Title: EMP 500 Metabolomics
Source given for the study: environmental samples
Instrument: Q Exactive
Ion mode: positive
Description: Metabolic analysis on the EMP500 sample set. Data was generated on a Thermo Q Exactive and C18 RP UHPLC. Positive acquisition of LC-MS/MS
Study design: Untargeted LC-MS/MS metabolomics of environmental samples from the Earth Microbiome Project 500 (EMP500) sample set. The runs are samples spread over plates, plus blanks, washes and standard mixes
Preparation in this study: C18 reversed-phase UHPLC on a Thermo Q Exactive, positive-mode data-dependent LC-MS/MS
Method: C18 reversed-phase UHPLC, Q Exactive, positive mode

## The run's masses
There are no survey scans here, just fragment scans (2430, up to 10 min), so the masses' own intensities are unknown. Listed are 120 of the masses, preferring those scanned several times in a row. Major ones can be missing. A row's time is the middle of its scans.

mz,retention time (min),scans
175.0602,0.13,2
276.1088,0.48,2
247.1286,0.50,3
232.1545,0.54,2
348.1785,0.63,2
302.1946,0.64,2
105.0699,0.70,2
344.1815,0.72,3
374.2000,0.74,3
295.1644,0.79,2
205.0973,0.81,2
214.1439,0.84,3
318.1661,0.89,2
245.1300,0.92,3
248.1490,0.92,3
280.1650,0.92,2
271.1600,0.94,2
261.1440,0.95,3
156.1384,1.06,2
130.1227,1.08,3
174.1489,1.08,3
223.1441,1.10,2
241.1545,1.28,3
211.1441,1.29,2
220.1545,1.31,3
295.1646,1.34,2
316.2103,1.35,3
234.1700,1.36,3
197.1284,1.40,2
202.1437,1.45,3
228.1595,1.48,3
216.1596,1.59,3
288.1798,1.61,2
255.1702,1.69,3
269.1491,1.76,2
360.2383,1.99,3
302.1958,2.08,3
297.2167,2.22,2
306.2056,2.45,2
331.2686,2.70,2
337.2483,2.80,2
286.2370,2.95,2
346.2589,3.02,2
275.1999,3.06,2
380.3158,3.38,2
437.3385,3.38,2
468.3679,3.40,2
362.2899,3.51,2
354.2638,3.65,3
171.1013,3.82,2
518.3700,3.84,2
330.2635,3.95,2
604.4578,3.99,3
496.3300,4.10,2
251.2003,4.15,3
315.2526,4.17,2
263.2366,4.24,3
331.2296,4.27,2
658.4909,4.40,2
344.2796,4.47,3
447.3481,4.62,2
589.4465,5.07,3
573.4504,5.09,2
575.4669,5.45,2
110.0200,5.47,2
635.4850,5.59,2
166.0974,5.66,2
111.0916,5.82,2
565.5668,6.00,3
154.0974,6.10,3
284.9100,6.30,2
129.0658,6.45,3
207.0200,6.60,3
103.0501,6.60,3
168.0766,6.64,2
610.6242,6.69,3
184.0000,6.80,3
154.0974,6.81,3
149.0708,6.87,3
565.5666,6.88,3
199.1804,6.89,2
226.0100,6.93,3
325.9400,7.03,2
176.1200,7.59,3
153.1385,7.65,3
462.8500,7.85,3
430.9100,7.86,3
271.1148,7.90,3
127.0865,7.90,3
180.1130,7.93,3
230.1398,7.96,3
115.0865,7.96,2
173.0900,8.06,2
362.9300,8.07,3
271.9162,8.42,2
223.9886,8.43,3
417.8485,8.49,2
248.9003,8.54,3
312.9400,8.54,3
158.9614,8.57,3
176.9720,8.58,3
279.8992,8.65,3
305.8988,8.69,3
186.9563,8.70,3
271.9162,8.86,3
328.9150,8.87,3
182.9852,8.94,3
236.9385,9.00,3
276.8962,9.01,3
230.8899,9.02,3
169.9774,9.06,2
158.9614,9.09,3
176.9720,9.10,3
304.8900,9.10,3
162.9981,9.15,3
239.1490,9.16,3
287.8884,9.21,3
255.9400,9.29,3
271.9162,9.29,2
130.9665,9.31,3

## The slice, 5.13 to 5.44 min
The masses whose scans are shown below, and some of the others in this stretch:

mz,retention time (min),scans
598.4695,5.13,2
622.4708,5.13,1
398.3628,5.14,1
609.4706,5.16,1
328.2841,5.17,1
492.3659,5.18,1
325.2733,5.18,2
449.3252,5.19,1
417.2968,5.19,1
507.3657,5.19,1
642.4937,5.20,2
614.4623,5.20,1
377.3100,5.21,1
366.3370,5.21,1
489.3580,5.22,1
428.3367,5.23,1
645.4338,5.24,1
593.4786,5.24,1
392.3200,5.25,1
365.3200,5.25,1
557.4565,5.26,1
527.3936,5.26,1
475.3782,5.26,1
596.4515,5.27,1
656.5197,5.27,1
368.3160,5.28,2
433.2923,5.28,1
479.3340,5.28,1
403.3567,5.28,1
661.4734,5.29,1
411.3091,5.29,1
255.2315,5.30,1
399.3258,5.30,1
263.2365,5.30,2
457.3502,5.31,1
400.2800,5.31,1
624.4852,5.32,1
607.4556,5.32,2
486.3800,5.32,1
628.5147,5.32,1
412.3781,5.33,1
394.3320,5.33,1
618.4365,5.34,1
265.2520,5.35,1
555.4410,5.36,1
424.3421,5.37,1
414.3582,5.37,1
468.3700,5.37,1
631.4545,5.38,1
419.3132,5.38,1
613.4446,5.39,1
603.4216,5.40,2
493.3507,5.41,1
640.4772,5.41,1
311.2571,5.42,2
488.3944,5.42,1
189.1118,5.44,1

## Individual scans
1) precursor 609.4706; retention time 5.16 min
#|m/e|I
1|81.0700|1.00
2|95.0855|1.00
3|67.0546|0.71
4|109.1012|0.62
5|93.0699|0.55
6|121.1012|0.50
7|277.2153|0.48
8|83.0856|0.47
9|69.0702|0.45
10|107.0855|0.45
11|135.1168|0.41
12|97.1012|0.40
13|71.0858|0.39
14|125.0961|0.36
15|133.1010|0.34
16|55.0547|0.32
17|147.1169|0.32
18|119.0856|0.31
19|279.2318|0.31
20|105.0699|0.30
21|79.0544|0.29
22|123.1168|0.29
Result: Tentative composition C36H65O7+. This ion alone may not settle the call.
Assigned peaks:
m/z 55.0547 C4H7+
m/z 67.0546 C5H7+
m/z 69.0702 C5H9+
m/z 71.0858 C5H11+
m/z 79.0544 C6H7+
m/z 81.0700 C6H9+
m/z 83.0856 C6H11+
m/z 93.0699 C7H9+
m/z 95.0855 C7H11+
m/z 97.1012 C7H13+
m/z 105.0699 C8H9+
m/z 107.0855 C8H11+
m/z 109.1012 C8H13+
m/z 119.0856 C9H11+
m/z 123.1168 C9H15+
m/z 125.0961 C8H13O+
m/z 133.1010 C10H13+
m/z 135.1168 C10H15+
m/z 147.1169 C11H15+
m/z 277.2153 C18H29O2+
m/z 279.2318 C18H31O2+

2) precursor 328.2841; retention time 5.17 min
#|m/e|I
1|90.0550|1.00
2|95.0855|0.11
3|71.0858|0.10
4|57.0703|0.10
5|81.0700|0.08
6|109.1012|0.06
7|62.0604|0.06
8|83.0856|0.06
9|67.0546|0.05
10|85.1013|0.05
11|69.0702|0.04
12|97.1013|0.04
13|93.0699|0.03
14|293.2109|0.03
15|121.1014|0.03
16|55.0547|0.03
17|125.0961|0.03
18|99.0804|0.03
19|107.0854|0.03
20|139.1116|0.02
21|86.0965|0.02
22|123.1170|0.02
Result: Formula C19H37NO3, ion [M+H]+. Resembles Ala-C16:0 (CCCCCCCCCCCCCCCC(=O)NC(C)C(=O)O) but not peak for peak; possibly an isomer. Chain isomers are possible.
Assigned peaks:
m/z 55.0547 C4H7+
m/z 57.0703 C4H9+
m/z 67.0546 C5H7+
m/z 69.0702 C5H9+
m/z 71.0858 C5H11+
m/z 81.0700 C6H9+
m/z 83.0856 C6H11+
m/z 85.1013 C6H13+
m/z 90.0550 C3H8NO2+
m/z 95.0855 C7H11+
m/z 97.1013 C7H13+
m/z 109.1012 C8H13+
m/z 123.1170 C9H15+

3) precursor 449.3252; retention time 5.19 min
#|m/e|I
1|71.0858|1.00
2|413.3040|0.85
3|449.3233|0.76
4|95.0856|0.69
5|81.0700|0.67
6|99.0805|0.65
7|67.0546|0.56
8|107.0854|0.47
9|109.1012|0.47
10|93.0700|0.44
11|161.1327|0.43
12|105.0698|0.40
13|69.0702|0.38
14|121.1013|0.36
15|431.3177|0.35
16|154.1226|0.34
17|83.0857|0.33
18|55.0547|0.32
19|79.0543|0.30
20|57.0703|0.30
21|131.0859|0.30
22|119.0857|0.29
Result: Composition C27H45O5+; not identified further.
Assigned peaks:
m/z 55.0547 C4H7+
m/z 57.0703 C4H9+
m/z 67.0546 C5H7+
m/z 69.0702 C5H9+
m/z 71.0858 C5H11+
m/z 79.0543 C6H7+
m/z 81.0700 C6H9+
m/z 83.0857 C6H11+
m/z 93.0700 C7H9+
m/z 95.0856 C7H11+
m/z 99.0805 C6H11O+
m/z 105.0698 C8H9+
m/z 107.0854 C8H11+
m/z 109.1012 C8H13+
m/z 119.0857 C9H11+
m/z 131.0859 C10H11+
m/z 161.1327 C12H17+
m/z 413.3040 C27H41O3+ (2 H2O lost)
m/z 431.3177 C27H43O4+ (H2O lost)
m/z 449.3233 C27H45O5+ (precursor)

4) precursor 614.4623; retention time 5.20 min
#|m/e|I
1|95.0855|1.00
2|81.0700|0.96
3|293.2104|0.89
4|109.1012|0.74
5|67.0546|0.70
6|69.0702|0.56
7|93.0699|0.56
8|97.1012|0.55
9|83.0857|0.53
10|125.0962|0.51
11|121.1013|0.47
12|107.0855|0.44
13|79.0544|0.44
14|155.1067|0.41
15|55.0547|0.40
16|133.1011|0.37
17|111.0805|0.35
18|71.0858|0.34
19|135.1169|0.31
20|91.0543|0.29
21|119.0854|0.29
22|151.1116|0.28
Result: Tentative composition C34H64NO8+.
Assigned peaks:
m/z 55.0547 C4H7+
m/z 67.0546 C5H7+
m/z 69.0702 C5H9+
m/z 71.0858 C5H11+
m/z 79.0544 C6H7+
m/z 81.0700 C6H9+
m/z 83.0857 C6H11+
m/z 91.0543 C7H7+
m/z 93.0699 C7H9+
m/z 95.0855 C7H11+
m/z 97.1012 C7H13+
m/z 107.0855 C8H11+
m/z 109.1012 C8H13+
m/z 111.0805 C7H11O+
m/z 119.0854 C9H11+
m/z 125.0962 C8H13O+
m/z 133.1011 C10H13+
m/z 135.1169 C10H15+
m/z 151.1116 C10H15O+
m/z 155.1067 C9H15O2+
m/z 293.2104 C18H29O3+

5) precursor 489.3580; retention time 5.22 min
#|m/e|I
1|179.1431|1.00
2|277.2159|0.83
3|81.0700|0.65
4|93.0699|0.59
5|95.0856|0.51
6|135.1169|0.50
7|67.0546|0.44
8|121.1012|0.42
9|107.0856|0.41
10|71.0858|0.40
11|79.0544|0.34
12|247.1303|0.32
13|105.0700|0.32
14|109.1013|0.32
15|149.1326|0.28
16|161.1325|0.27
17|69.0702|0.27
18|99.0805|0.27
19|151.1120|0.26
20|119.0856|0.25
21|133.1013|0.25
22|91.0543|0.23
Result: Composition C30H49O5+; not identified further.
Assigned peaks:
m/z 67.0546 C5H7+
m/z 69.0702 C5H9+
m/z 71.0858 C5H11+
m/z 79.0544 C6H7+
m/z 81.0700 C6H9+
m/z 91.0543 C7H7+
m/z 93.0699 C7H9+
m/z 95.0856 C7H11+
m/z 99.0805 C6H11O+
m/z 105.0700 C8H9+
m/z 107.0856 C8H11+
m/z 109.1013 C8H13+
m/z 119.0856 C9H11+
m/z 133.1013 C10H13+
m/z 135.1169 C10H15+
m/z 149.1326 C11H17+
m/z 151.1120 C10H15O+
m/z 161.1325 C12H17+
m/z 179.1431 C12H19O+
m/z 277.2159 C18H29O2+

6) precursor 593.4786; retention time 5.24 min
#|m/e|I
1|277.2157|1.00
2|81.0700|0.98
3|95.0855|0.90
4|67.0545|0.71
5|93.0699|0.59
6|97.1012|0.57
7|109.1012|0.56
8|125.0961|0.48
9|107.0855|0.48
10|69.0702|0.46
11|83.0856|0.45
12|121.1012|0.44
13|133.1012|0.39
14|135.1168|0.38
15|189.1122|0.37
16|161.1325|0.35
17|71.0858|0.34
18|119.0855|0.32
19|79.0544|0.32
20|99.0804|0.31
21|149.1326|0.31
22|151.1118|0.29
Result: Low-mass fragments fit 161.1325 C12H17+, 149.1326 C11H17+, 135.1168 C10H15+, 133.1012 C10H13+, 119.0855 C9H11+, 109.1012 C8H13+, 107.0855 C8H11+, 97.1012 C7H13+, 95.0855 C7H11+, 93.0699 C7H9+, 83.0856 C6H11+, 81.0700 C6H9+, 79.0544 C6H7+, 71.0858 C5H11+, 69.0702 C5H9+, 67.0545 C5H7+. Ranked ion formulas (unconfirmed): C36H65O6+, score 0.45.

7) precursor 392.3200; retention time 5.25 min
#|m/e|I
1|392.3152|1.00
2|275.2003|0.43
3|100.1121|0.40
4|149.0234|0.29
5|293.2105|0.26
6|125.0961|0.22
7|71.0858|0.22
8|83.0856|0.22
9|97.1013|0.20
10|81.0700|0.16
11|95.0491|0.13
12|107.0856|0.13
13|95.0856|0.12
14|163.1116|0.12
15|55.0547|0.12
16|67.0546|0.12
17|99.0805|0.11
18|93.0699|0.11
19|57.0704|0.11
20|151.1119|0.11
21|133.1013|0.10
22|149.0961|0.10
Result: Low-mass fragments fit 151.1119 C10H15O+, 133.1013 C10H13+, 107.0856 C8H11+, 100.1121 C6H14N+, 97.1013 C7H13+, 95.0856 C7H11+, 93.0699 C7H9+, 83.0856 C6H11+, 81.0700 C6H9+, 71.0858 C5H11+, 67.0546 C5H7+, 57.0704 C4H9+, 55.0547 C4H7+.

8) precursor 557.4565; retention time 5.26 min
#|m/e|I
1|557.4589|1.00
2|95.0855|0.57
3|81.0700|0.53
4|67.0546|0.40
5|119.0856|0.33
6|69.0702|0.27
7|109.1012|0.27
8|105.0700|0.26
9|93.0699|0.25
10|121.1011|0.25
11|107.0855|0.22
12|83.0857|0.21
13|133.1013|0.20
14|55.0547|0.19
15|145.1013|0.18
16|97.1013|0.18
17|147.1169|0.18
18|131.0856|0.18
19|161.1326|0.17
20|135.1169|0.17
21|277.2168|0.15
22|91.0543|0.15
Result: Composition C36H61O4+; not identified further.
Assigned peaks:
m/z 55.0547 C4H7+
m/z 67.0546 C5H7+
m/z 69.0702 C5H9+
m/z 81.0700 C6H9+
m/z 83.0857 C6H11+
m/z 91.0543 C7H7+
m/z 93.0699 C7H9+
m/z 95.0855 C7H11+
m/z 97.1013 C7H13+
m/z 105.0700 C8H9+
m/z 107.0855 C8H11+
m/z 109.1012 C8H13+
m/z 119.0856 C9H11+
m/z 131.0856 C10H11+
m/z 133.1013 C10H13+
m/z 135.1169 C10H15+
m/z 145.1013 C11H13+
m/z 147.1169 C11H15+
m/z 161.1326 C12H17+
m/z 277.2168 C18H29O2+
m/z 557.4589 C36H61O4+ (precursor)

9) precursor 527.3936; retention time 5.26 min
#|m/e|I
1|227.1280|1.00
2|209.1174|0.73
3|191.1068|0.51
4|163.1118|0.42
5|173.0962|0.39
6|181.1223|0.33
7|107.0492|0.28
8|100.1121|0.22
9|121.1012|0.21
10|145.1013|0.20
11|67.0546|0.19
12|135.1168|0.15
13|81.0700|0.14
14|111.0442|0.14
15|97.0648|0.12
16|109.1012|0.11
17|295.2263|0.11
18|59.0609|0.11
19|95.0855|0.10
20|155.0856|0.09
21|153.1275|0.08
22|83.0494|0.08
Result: Low-mass fragments fit 155.0856 C12H11+, 153.1275 C10H17O+, 145.1013 C11H13+, 135.1168 C10H15+, 111.0442 C6H7O2+, 109.1012 C8H13+, 100.1121 C6H14N+, 95.0855 C7H11+, 83.0494 C5H7O+, 81.0700 C6H9+, 67.0546 C5H7+, 59.0609 C2H7N2+.

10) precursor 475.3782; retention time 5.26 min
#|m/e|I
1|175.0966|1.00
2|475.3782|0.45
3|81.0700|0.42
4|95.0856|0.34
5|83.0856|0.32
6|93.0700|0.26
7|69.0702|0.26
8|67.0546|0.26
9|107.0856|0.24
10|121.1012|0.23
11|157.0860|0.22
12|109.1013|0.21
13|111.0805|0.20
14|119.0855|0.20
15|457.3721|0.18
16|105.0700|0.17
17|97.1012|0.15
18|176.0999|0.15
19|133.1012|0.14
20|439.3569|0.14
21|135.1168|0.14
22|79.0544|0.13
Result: Tentative composition C30H51O4+.
Assigned peaks:
m/z 67.0546 C5H7+
m/z 69.0702 C5H9+
m/z 79.0544 C6H7+
m/z 81.0700 C6H9+
m/z 83.0856 C6H11+
m/z 93.0700 C7H9+
m/z 95.0856 C7H11+
m/z 97.1012 C7H13+
m/z 105.0700 C8H9+
m/z 107.0856 C8H11+
m/z 109.1013 C8H13+
m/z 111.0805 C7H11O+
m/z 119.0855 C9H11+
m/z 133.1012 C10H13+
m/z 135.1168 C10H15+
m/z 157.0860 C8H13O3+
m/z 175.0966 C8H15O4+
m/z 439.3569 C30H47O2+ (2 H2O lost)
m/z 475.3782 C30H51O4+ (precursor)

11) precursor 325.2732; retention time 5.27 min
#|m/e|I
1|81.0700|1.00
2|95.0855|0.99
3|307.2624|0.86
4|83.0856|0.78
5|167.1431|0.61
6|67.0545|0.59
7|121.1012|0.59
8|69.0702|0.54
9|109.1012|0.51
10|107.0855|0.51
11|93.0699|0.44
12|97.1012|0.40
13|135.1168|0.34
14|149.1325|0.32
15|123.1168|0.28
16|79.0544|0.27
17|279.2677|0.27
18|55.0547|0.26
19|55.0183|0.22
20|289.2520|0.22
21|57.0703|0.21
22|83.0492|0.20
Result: Level 3: related to FA 20:3, with +H2O (+18.0106 Da). That gives C20H37O3+. Most simply water added: a hydrated form, or a less dehydrated ion of the same compound, position undetermined. The scaffold is a hypothesis.
Assigned peaks:
m/z 55.0547 C4H7+
m/z 57.0703 C4H9+
m/z 67.0545 C5H7+
m/z 69.0702 C5H9+
m/z 79.0544 C6H7+
m/z 81.0700 C6H9+
m/z 83.0856 C6H11+
m/z 93.0699 C7H9+
m/z 95.0855 C7H11+
m/z 97.1012 C7H13+
m/z 107.0855 C8H11+
m/z 109.1012 C8H13+
m/z 123.1168 C9H15+
m/z 135.1168 C10H15+
m/z 149.1325 C11H17+
m/z 167.1431 C11H19O+
m/z 289.2520 C20H33O+ (2 H2O lost)
m/z 307.2624 C20H35O2+ (H2O lost)

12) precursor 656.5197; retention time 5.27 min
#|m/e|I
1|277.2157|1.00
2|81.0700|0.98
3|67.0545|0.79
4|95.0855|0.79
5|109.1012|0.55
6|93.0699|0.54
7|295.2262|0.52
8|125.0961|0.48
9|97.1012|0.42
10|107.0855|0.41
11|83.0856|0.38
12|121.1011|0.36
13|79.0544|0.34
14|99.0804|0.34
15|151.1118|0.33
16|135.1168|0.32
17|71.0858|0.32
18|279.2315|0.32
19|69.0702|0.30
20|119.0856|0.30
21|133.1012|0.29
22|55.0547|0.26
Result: Low-mass fragments fit 135.1168 C10H15+, 133.1012 C10H13+, 119.0856 C9H11+, 109.1012 C8H13+, 107.0855 C8H11+, 97.1012 C7H13+, 95.0855 C7H11+, 93.0699 C7H9+, 83.0856 C6H11+, 81.0700 C6H9+, 79.0544 C6H7+, 71.0858 C5H11+, 69.0702 C5H9+, 67.0545 C5H7+, 55.0547 C4H7+. Ranked ion formulas (unconfirmed): C36H70N3O7+, score 0.29.

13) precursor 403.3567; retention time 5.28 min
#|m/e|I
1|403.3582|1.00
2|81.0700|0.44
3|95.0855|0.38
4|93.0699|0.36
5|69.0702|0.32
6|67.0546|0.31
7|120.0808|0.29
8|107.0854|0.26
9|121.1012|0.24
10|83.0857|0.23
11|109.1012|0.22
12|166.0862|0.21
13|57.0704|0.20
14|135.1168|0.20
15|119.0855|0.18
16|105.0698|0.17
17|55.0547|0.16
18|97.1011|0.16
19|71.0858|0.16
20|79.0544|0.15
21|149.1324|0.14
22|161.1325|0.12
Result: Ranked ion formulas (unconfirmed): C27H47O2+, score 0.74. If C27H47O2+: peaks explained: 161.1325 C12H17+, 149.1324 C11H17+, 135.1168 C10H15+, 119.0855 C9H11+, 109.1012 C8H13+, 107.0854 C8H11+, 105.0698 C8H9+, 97.1011 C7H13+, 95.0855 C7H11+, 93.0699 C7H9+, 83.0857 C6H11+, 81.0700 C6H9+, 79.0544 C6H7+, 71.0858 C5H11+, 69.0702 C5H9+, 67.0546 C5H7+, 57.0704 C4H9+, 55.0547 C4H7+.

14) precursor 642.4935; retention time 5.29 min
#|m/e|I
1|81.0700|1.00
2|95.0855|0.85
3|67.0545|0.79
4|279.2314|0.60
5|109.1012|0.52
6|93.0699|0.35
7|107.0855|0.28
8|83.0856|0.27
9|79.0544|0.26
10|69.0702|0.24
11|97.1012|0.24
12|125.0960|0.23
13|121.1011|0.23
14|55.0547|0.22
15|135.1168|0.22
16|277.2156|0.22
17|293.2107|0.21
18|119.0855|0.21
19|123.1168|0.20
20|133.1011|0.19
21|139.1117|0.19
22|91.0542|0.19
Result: Tentative composition C36H68NO8+. This scan alone may not settle the call.
Assigned peaks:
m/z 55.0547 C4H7+
m/z 67.0545 C5H7+
m/z 69.0702 C5H9+
m/z 79.0544 C6H7+
m/z 81.0700 C6H9+
m/z 83.0856 C6H11+
m/z 91.0542 C7H7+
m/z 93.0699 C7H9+
m/z 95.0855 C7H11+
m/z 97.1012 C7H13+
m/z 107.0855 C8H11+
m/z 109.1012 C8H13+
m/z 119.0855 C9H11+
m/z 123.1168 C9H15+
m/z 125.0960 C8H13O+
m/z 133.1011 C10H13+
m/z 135.1168 C10H15+
m/z 139.1117 C9H15O+
m/z 277.2156 C18H29O2+
m/z 279.2314 C18H31O2+
m/z 293.2107 C18H29O3+

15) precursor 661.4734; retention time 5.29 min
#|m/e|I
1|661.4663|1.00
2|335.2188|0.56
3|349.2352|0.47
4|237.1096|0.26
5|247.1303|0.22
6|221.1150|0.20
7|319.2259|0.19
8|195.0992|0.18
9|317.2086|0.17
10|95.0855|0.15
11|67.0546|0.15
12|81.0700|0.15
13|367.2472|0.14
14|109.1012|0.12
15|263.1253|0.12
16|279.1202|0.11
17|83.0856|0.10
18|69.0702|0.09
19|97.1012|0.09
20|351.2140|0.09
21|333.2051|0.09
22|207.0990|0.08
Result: Low-mass fragments fit 109.1012 C8H13+, 97.1012 C7H13+, 95.0855 C7H11+, 83.0856 C6H11+, 81.0700 C6H9+, 69.0702 C5H9+, 67.0546 C5H7+.

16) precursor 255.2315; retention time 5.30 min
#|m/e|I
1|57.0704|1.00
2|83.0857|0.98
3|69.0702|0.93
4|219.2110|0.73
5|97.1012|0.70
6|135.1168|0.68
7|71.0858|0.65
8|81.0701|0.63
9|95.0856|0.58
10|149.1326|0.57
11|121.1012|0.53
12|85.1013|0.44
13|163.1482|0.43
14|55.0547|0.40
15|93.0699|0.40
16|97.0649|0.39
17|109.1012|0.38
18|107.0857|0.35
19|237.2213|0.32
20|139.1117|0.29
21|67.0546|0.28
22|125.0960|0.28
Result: Composition C16H31O2+; not identified further.
Assigned peaks:
m/z 55.0547 C4H7+
m/z 57.0704 C4H9+
m/z 67.0546 C5H7+
m/z 69.0702 C5H9+
m/z 71.0858 C5H11+
m/z 81.0701 C6H9+
m/z 83.0857 C6H11+
m/z 85.1013 C6H13+
m/z 93.0699 C7H9+
m/z 95.0856 C7H11+
m/z 97.0649 C6H9O+
m/z 97.1012 C7H13+
m/z 107.0857 C8H11+
m/z 109.1012 C8H13+
m/z 125.0960 C8H13O+
m/z 135.1168 C10H15+
m/z 139.1117 C9H15O+
m/z 219.2110 C16H27+ (2 H2O lost)
m/z 237.2213 C16H29O+ (H2O lost)

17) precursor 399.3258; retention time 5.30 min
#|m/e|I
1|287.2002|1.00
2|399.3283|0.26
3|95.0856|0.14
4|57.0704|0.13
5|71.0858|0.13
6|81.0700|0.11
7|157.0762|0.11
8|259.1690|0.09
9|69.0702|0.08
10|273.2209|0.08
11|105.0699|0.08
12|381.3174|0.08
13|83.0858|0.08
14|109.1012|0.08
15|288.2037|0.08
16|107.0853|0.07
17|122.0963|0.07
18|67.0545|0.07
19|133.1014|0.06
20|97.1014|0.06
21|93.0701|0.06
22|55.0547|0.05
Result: Composition C27H43O2+; not identified further. Class: Steroids and steroid derivatives.
Assigned peaks:
m/z 55.0547 C4H7+
m/z 57.0704 C4H9+
m/z 67.0545 C5H7+
m/z 69.0702 C5H9+
m/z 71.0858 C5H11+
m/z 81.0700 C6H9+
m/z 83.0858 C6H11+
m/z 93.0701 C7H9+
m/z 95.0856 C7H11+
m/z 97.1014 C7H13+
m/z 105.0699 C8H9+
m/z 107.0853 C8H11+
m/z 109.1012 C8H13+
m/z 133.1014 C10H13+
m/z 259.1690 C17H23O2+
m/z 273.2209 C19H29O+
m/z 287.2002 C19H27O2+
m/z 381.3174 C27H41O+ (H2O lost)
m/z 399.3283 C27H43O2+ (precursor)

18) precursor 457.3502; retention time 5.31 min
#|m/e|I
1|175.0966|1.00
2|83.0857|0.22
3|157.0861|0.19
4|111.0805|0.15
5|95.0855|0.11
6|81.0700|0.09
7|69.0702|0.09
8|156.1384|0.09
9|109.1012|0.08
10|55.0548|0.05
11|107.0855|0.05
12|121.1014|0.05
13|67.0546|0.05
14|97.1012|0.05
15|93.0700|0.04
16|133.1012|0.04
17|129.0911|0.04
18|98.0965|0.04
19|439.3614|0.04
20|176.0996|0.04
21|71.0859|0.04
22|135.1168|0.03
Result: Low-mass fragments fit 157.0861 C8H13O3+, 109.1012 C8H13+, 107.0855 C8H11+, 95.0855 C7H11+, 83.0857 C6H11+, 81.0700 C6H9+, 69.0702 C5H9+, 55.0548 C4H7+. Ranked ion formulas (unconfirmed): C26H49O6+, score 0.23.

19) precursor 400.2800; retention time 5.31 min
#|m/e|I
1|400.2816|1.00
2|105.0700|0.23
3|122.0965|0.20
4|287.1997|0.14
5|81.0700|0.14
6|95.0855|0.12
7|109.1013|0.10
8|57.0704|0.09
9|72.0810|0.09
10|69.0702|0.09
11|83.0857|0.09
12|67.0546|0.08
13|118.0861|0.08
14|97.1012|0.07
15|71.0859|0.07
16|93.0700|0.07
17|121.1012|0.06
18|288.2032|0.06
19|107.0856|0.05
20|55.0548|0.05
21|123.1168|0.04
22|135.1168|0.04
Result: Low-mass fragments fit 135.1168 C10H15+, 123.1168 C9H15+, 122.0965 C8H12N+, 118.0861 C5H12NO2+, 109.1013 C8H13+, 107.0856 C8H11+, 105.0700 C8H9+, 97.1012 C7H13+, 95.0855 C7H11+, 93.0700 C7H9+, 83.0857 C6H11+, 81.0700 C6H9+, 72.0810 C4H10N+, 71.0859 C5H11+, 69.0702 C5H9+, 67.0546 C5H7+, 57.0704 C4H9+, 55.0548 C4H7+. Ranked ion formulas (unconfirmed): C20H38N3O5+, score 0.41.

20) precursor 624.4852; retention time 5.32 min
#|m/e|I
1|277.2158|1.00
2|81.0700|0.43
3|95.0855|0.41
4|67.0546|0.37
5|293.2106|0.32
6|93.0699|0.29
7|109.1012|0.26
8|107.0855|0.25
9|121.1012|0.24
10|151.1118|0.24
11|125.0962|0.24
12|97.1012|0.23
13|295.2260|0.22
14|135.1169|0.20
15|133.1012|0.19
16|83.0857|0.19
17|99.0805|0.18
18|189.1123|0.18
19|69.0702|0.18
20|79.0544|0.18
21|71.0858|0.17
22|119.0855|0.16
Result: Tentative composition C36H66NO7+.
Assigned peaks:
m/z 67.0546 C5H7+
m/z 69.0702 C5H9+
m/z 71.0858 C5H11+
m/z 79.0544 C6H7+
m/z 81.0700 C6H9+
m/z 83.0857 C6H11+
m/z 93.0699 C7H9+
m/z 95.0855 C7H11+
m/z 97.1012 C7H13+
m/z 99.0805 C6H11O+
m/z 107.0855 C8H11+
m/z 109.1012 C8H13+
m/z 119.0855 C9H11+
m/z 125.0962 C8H13O+
m/z 133.1012 C10H13+
m/z 135.1169 C10H15+
m/z 151.1118 C10H15O+
m/z 189.1123 C9H17O4+
m/z 277.2158 C18H29O2+
m/z 293.2106 C18H29O3+
m/z 295.2260 C18H31O3+

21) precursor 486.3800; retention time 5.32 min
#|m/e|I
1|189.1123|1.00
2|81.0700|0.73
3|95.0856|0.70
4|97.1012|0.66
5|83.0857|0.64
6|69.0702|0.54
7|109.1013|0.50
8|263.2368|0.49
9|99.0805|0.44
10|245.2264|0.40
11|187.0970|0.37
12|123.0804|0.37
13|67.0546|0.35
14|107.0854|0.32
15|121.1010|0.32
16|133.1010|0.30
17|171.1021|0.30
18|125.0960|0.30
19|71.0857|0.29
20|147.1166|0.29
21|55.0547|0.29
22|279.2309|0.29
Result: Tentative composition C27H52NO6+.
Assigned peaks:
m/z 55.0547 C4H7+
m/z 67.0546 C5H7+
m/z 69.0702 C5H9+
m/z 71.0857 C5H11+
m/z 81.0700 C6H9+
m/z 83.0857 C6H11+
m/z 95.0856 C7H11+
m/z 97.1012 C7H13+
m/z 99.0805 C6H11O+
m/z 107.0854 C8H11+
m/z 109.1013 C8H13+
m/z 123.0804 C8H11O+
m/z 125.0960 C8H13O+
m/z 133.1010 C10H13+
m/z 147.1166 C11H15+
m/z 171.1021 C9H15O3+
m/z 187.0970 C9H15O4+
m/z 189.1123 C9H17O4+
m/z 245.2264 C18H29+
m/z 263.2368 C18H31O+
m/z 279.2309 C18H31O2+

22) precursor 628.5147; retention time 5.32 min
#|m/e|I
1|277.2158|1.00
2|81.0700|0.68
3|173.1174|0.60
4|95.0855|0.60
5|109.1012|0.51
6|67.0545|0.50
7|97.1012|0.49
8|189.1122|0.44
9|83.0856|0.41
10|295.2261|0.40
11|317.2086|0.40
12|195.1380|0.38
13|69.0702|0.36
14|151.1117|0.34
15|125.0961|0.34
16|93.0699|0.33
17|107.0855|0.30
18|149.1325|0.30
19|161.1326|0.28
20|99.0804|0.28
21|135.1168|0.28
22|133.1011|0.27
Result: Ranked ion formulas (unconfirmed): C36H70NO7+, score 0.82. If C36H70NO7+: assigned product ions: 295.2261 C18H31O3+, 277.2158 C18H29O2+, 195.1380 C12H19O2+, 189.1122 C9H17O4+, 173.1174 C9H17O3+, 161.1326 C12H17+, 151.1117 C10H15O+, 149.1325 C11H17+, 135.1168 C10H15+, 133.1011 C10H13+, 125.0961 C8H13O+, 109.1012 C8H13+, 107.0855 C8H11+, 99.0804 C6H11O+, 97.1012 C7H13+, 95.0855 C7H11+, 93.0699 C7H9+, 83.0856 C6H11+, 81.0700 C6H9+, 69.0702 C5H9+, 67.0545 C5H7+.

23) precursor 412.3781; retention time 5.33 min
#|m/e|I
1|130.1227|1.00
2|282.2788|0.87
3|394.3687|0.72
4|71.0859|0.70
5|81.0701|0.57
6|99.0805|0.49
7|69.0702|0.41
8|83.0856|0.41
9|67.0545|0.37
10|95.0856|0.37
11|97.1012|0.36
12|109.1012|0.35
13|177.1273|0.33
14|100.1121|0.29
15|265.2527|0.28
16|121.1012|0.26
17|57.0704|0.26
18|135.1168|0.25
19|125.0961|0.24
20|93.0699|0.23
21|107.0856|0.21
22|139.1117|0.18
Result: Ion C25H50NO3+, likely [M+H]+ of C25H49NO3; structure open.
Assigned peaks:
m/z 57.0704 C4H9+
m/z 67.0545 C5H7+
m/z 69.0702 C5H9+
m/z 71.0859 C5H11+
m/z 81.0701 C6H9+
m/z 83.0856 C6H11+
m/z 93.0699 C7H9+
m/z 95.0856 C7H11+
m/z 97.1012 C7H13+
m/z 99.0805 C6H11O+
m/z 100.1121 C6H14N+
m/z 107.0856 C8H11+
m/z 109.1012 C8H13+
m/z 125.0961 C8H13O+
m/z 130.1227 C7H16NO+
m/z 135.1168 C10H15+
m/z 139.1117 C9H15O+
m/z 177.1273 C12H17O+
m/z 265.2527 C18H33O+
m/z 282.2788 C18H36NO+
m/z 394.3687 C25H48NO2+ (H2O lost)

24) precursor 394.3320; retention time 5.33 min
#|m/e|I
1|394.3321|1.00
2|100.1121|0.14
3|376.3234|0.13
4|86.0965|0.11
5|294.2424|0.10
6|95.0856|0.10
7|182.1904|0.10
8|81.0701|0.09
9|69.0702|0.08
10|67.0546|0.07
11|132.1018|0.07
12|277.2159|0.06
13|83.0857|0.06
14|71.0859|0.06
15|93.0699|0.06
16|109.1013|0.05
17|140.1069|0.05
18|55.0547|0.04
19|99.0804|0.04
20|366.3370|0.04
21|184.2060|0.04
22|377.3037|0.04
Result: Composition C24H44NO3+; not identified further.
Assigned peaks:
m/z 55.0547 C4H7+
m/z 67.0546 C5H7+
m/z 69.0702 C5H9+
m/z 71.0859 C5H11+
m/z 81.0701 C6H9+
m/z 83.0857 C6H11+
m/z 86.0965 C5H12N+
m/z 93.0699 C7H9+
m/z 95.0856 C7H11+
m/z 99.0804 C6H11O+
m/z 100.1121 C6H14N+
m/z 109.1013 C8H13+
m/z 132.1018 C6H14NO2+
m/z 140.1069 C8H14NO+
m/z 182.1904 C12H24N+
m/z 184.2060 C12H26N+
m/z 277.2159 C18H29O2+
m/z 294.2424 C18H32NO2+
m/z 366.3370 C23H44NO2+ (CO lost)
m/z 377.3037 C24H41O3+ (NH3 lost)
m/z 394.3321 C24H44NO3+ (precursor)

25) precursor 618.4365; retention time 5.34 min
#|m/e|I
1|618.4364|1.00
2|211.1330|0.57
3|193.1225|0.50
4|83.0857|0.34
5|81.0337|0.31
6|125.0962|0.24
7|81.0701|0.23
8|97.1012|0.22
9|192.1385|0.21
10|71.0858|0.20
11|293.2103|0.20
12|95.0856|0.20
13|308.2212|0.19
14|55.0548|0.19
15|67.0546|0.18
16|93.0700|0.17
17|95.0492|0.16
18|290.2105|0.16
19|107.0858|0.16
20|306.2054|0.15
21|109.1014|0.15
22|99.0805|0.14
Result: Formula C36H59NO7 ([M+H]+), rings plus double bonds: 8. No structure assigned.
Assigned peaks:
m/z 55.0548 C4H7+
m/z 67.0546 C5H7+
m/z 71.0858 C5H11+
m/z 81.0337 C5H5O+
m/z 81.0701 C6H9+
m/z 83.0857 C6H11+
m/z 93.0700 C7H9+
m/z 95.0492 C6H7O+
m/z 95.0856 C7H11+
m/z 97.1012 C7H13+
m/z 99.0805 C6H11O+
m/z 107.0858 C8H11+
m/z 109.1014 C8H13+
m/z 125.0962 C8H13O+
m/z 192.1385 C12H18NO+
m/z 193.1225 C12H17O2+
m/z 211.1330 C12H19O3+
m/z 290.2105 C18H28NO2+
m/z 293.2103 C18H29O3+
m/z 306.2054 C18H28NO3+
m/z 308.2212 C18H30NO3+
m/z 618.4364 C36H60NO7+ (precursor)

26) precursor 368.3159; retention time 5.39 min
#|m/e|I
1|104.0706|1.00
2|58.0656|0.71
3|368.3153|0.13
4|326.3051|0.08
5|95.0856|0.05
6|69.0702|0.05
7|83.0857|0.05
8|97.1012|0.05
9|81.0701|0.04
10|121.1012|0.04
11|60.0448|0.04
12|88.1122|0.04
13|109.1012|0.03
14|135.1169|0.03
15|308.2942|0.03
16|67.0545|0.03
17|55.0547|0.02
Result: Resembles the [M+H]+ spectrum of FA 18:1 amide of norvaline (m/z 382.3316); the precursor differs by -CH2. Ion C22H42NO3+, neutral C22H41NO3. Reads as one CH2 fewer (demethylated form or lower homolog). The scaffold is a hypothesis.
Assigned peaks:
m/z 55.0547 C4H7+
m/z 58.0656 C3H8N+
m/z 67.0545 C5H7+
m/z 69.0702 C5H9+
m/z 81.0701 C6H9+
m/z 83.0857 C6H11+
m/z 95.0856 C7H11+
m/z 97.1012 C7H13+
m/z 104.0706 C4H10NO2+
m/z 109.1012 C8H13+
m/z 135.1169 C10H15+
m/z 368.3153 C22H42NO3+ (precursor)

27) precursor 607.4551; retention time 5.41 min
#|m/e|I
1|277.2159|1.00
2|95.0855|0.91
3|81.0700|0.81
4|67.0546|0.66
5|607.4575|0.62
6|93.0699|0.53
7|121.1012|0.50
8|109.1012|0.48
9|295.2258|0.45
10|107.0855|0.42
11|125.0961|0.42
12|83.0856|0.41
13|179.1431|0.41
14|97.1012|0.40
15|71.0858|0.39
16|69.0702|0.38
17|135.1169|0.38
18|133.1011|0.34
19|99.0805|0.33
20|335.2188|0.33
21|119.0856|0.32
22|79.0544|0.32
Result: Tentative composition C36H63O7+. This ion alone may not settle the call.
Assigned peaks:
m/z 67.0546 C5H7+
m/z 69.0702 C5H9+
m/z 71.0858 C5H11+
m/z 79.0544 C6H7+
m/z 81.0700 C6H9+
m/z 83.0856 C6H11+
m/z 93.0699 C7H9+
m/z 95.0855 C7H11+
m/z 97.1012 C7H13+
m/z 99.0805 C6H11O+
m/z 107.0855 C8H11+
m/z 109.1012 C8H13+
m/z 119.0856 C9H11+
m/z 125.0961 C8H13O+
m/z 133.1011 C10H13+
m/z 135.1169 C10H15+
m/z 179.1431 C12H19O+
m/z 277.2159 C18H29O2+
m/z 295.2258 C18H31O3+
m/z 607.4575 C36H63O7+ (precursor)

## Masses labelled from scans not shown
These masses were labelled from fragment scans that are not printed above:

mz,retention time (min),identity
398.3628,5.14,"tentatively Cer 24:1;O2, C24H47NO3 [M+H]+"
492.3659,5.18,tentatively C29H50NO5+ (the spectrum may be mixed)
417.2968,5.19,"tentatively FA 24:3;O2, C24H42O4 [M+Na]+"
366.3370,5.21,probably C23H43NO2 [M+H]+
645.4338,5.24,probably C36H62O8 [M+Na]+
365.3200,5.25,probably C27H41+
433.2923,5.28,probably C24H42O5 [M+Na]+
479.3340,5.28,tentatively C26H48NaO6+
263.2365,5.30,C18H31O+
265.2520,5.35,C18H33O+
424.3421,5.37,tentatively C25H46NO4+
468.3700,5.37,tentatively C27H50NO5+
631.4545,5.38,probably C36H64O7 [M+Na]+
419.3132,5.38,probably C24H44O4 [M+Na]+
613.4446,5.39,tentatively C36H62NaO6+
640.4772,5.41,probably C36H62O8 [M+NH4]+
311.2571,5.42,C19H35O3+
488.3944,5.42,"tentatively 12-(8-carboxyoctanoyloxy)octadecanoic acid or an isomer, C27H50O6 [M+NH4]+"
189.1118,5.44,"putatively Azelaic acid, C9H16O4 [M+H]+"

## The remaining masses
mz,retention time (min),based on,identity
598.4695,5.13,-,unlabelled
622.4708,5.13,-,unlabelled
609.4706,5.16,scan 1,tentatively C36H65O7+
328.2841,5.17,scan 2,"tentatively Ala-C16:0 or an isomer, C19H37NO3 [M+H]+"
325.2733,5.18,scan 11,C20H37O3+
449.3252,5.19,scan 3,C27H45O5+
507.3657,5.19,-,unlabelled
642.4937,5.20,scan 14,tentatively C36H68NO8+
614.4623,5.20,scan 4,tentatively C34H64NO8+
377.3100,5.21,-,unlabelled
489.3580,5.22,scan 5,C30H49O5+
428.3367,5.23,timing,probably [M+NH4]+ of the molecule that gives 433.2923 (C24H42O5)
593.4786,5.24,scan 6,unlabelled
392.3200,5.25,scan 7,unlabelled
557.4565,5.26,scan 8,C36H61O4+
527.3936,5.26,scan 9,unlabelled
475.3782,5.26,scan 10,tentatively C30H51O4+
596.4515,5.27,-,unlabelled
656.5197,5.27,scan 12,unlabelled
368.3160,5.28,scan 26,probably C22H41NO3 [M+H]+
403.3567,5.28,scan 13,unlabelled
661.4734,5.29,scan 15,unlabelled
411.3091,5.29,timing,probably [M+H]+ of the molecule that gives 433.2923 (C24H42O5)
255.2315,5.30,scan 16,C16H31O2+
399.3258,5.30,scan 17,C27H43O2+
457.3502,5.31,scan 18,unlabelled
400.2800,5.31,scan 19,unlabelled
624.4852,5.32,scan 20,tentatively C36H66NO7+
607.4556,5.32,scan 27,tentatively C36H63O7+
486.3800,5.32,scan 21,tentatively C27H52NO6+
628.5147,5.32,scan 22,unlabelled
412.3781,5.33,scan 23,probably C25H49NO3 [M+H]+
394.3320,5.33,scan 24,C24H44NO3+
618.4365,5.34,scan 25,probably C36H59NO7 [M+H]+
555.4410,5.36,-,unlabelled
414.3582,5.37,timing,probably [M+NH4]+ of the molecule that gives 419.3132 (C24H44O4)
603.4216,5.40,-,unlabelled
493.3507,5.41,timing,probably [M+Na]+ of the molecule that gives 488.3944 (tentatively 12-(8-carboxyoctanoyloxy)octadecanoic acid or an isomer)

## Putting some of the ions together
- At 5.28 min, 3 masses probably come from one molecule, C24H42O5: 433.2923 [M+Na]+, 411.3091 [M+H]+ and 428.3367 [M+NH4]+.
- At 5.38 min, 2 masses probably come from one molecule, C24H44O4: 419.3132 [M+Na]+ and 414.3582 [M+NH4]+.
- At 5.42 min, 2 masses probably come from one molecule, tentatively 12-(8-carboxyoctanoyloxy)octadecanoic acid or an isomer (C27H50O6): 488.3944 [M+NH4]+ and 493.3507 [M+Na]+.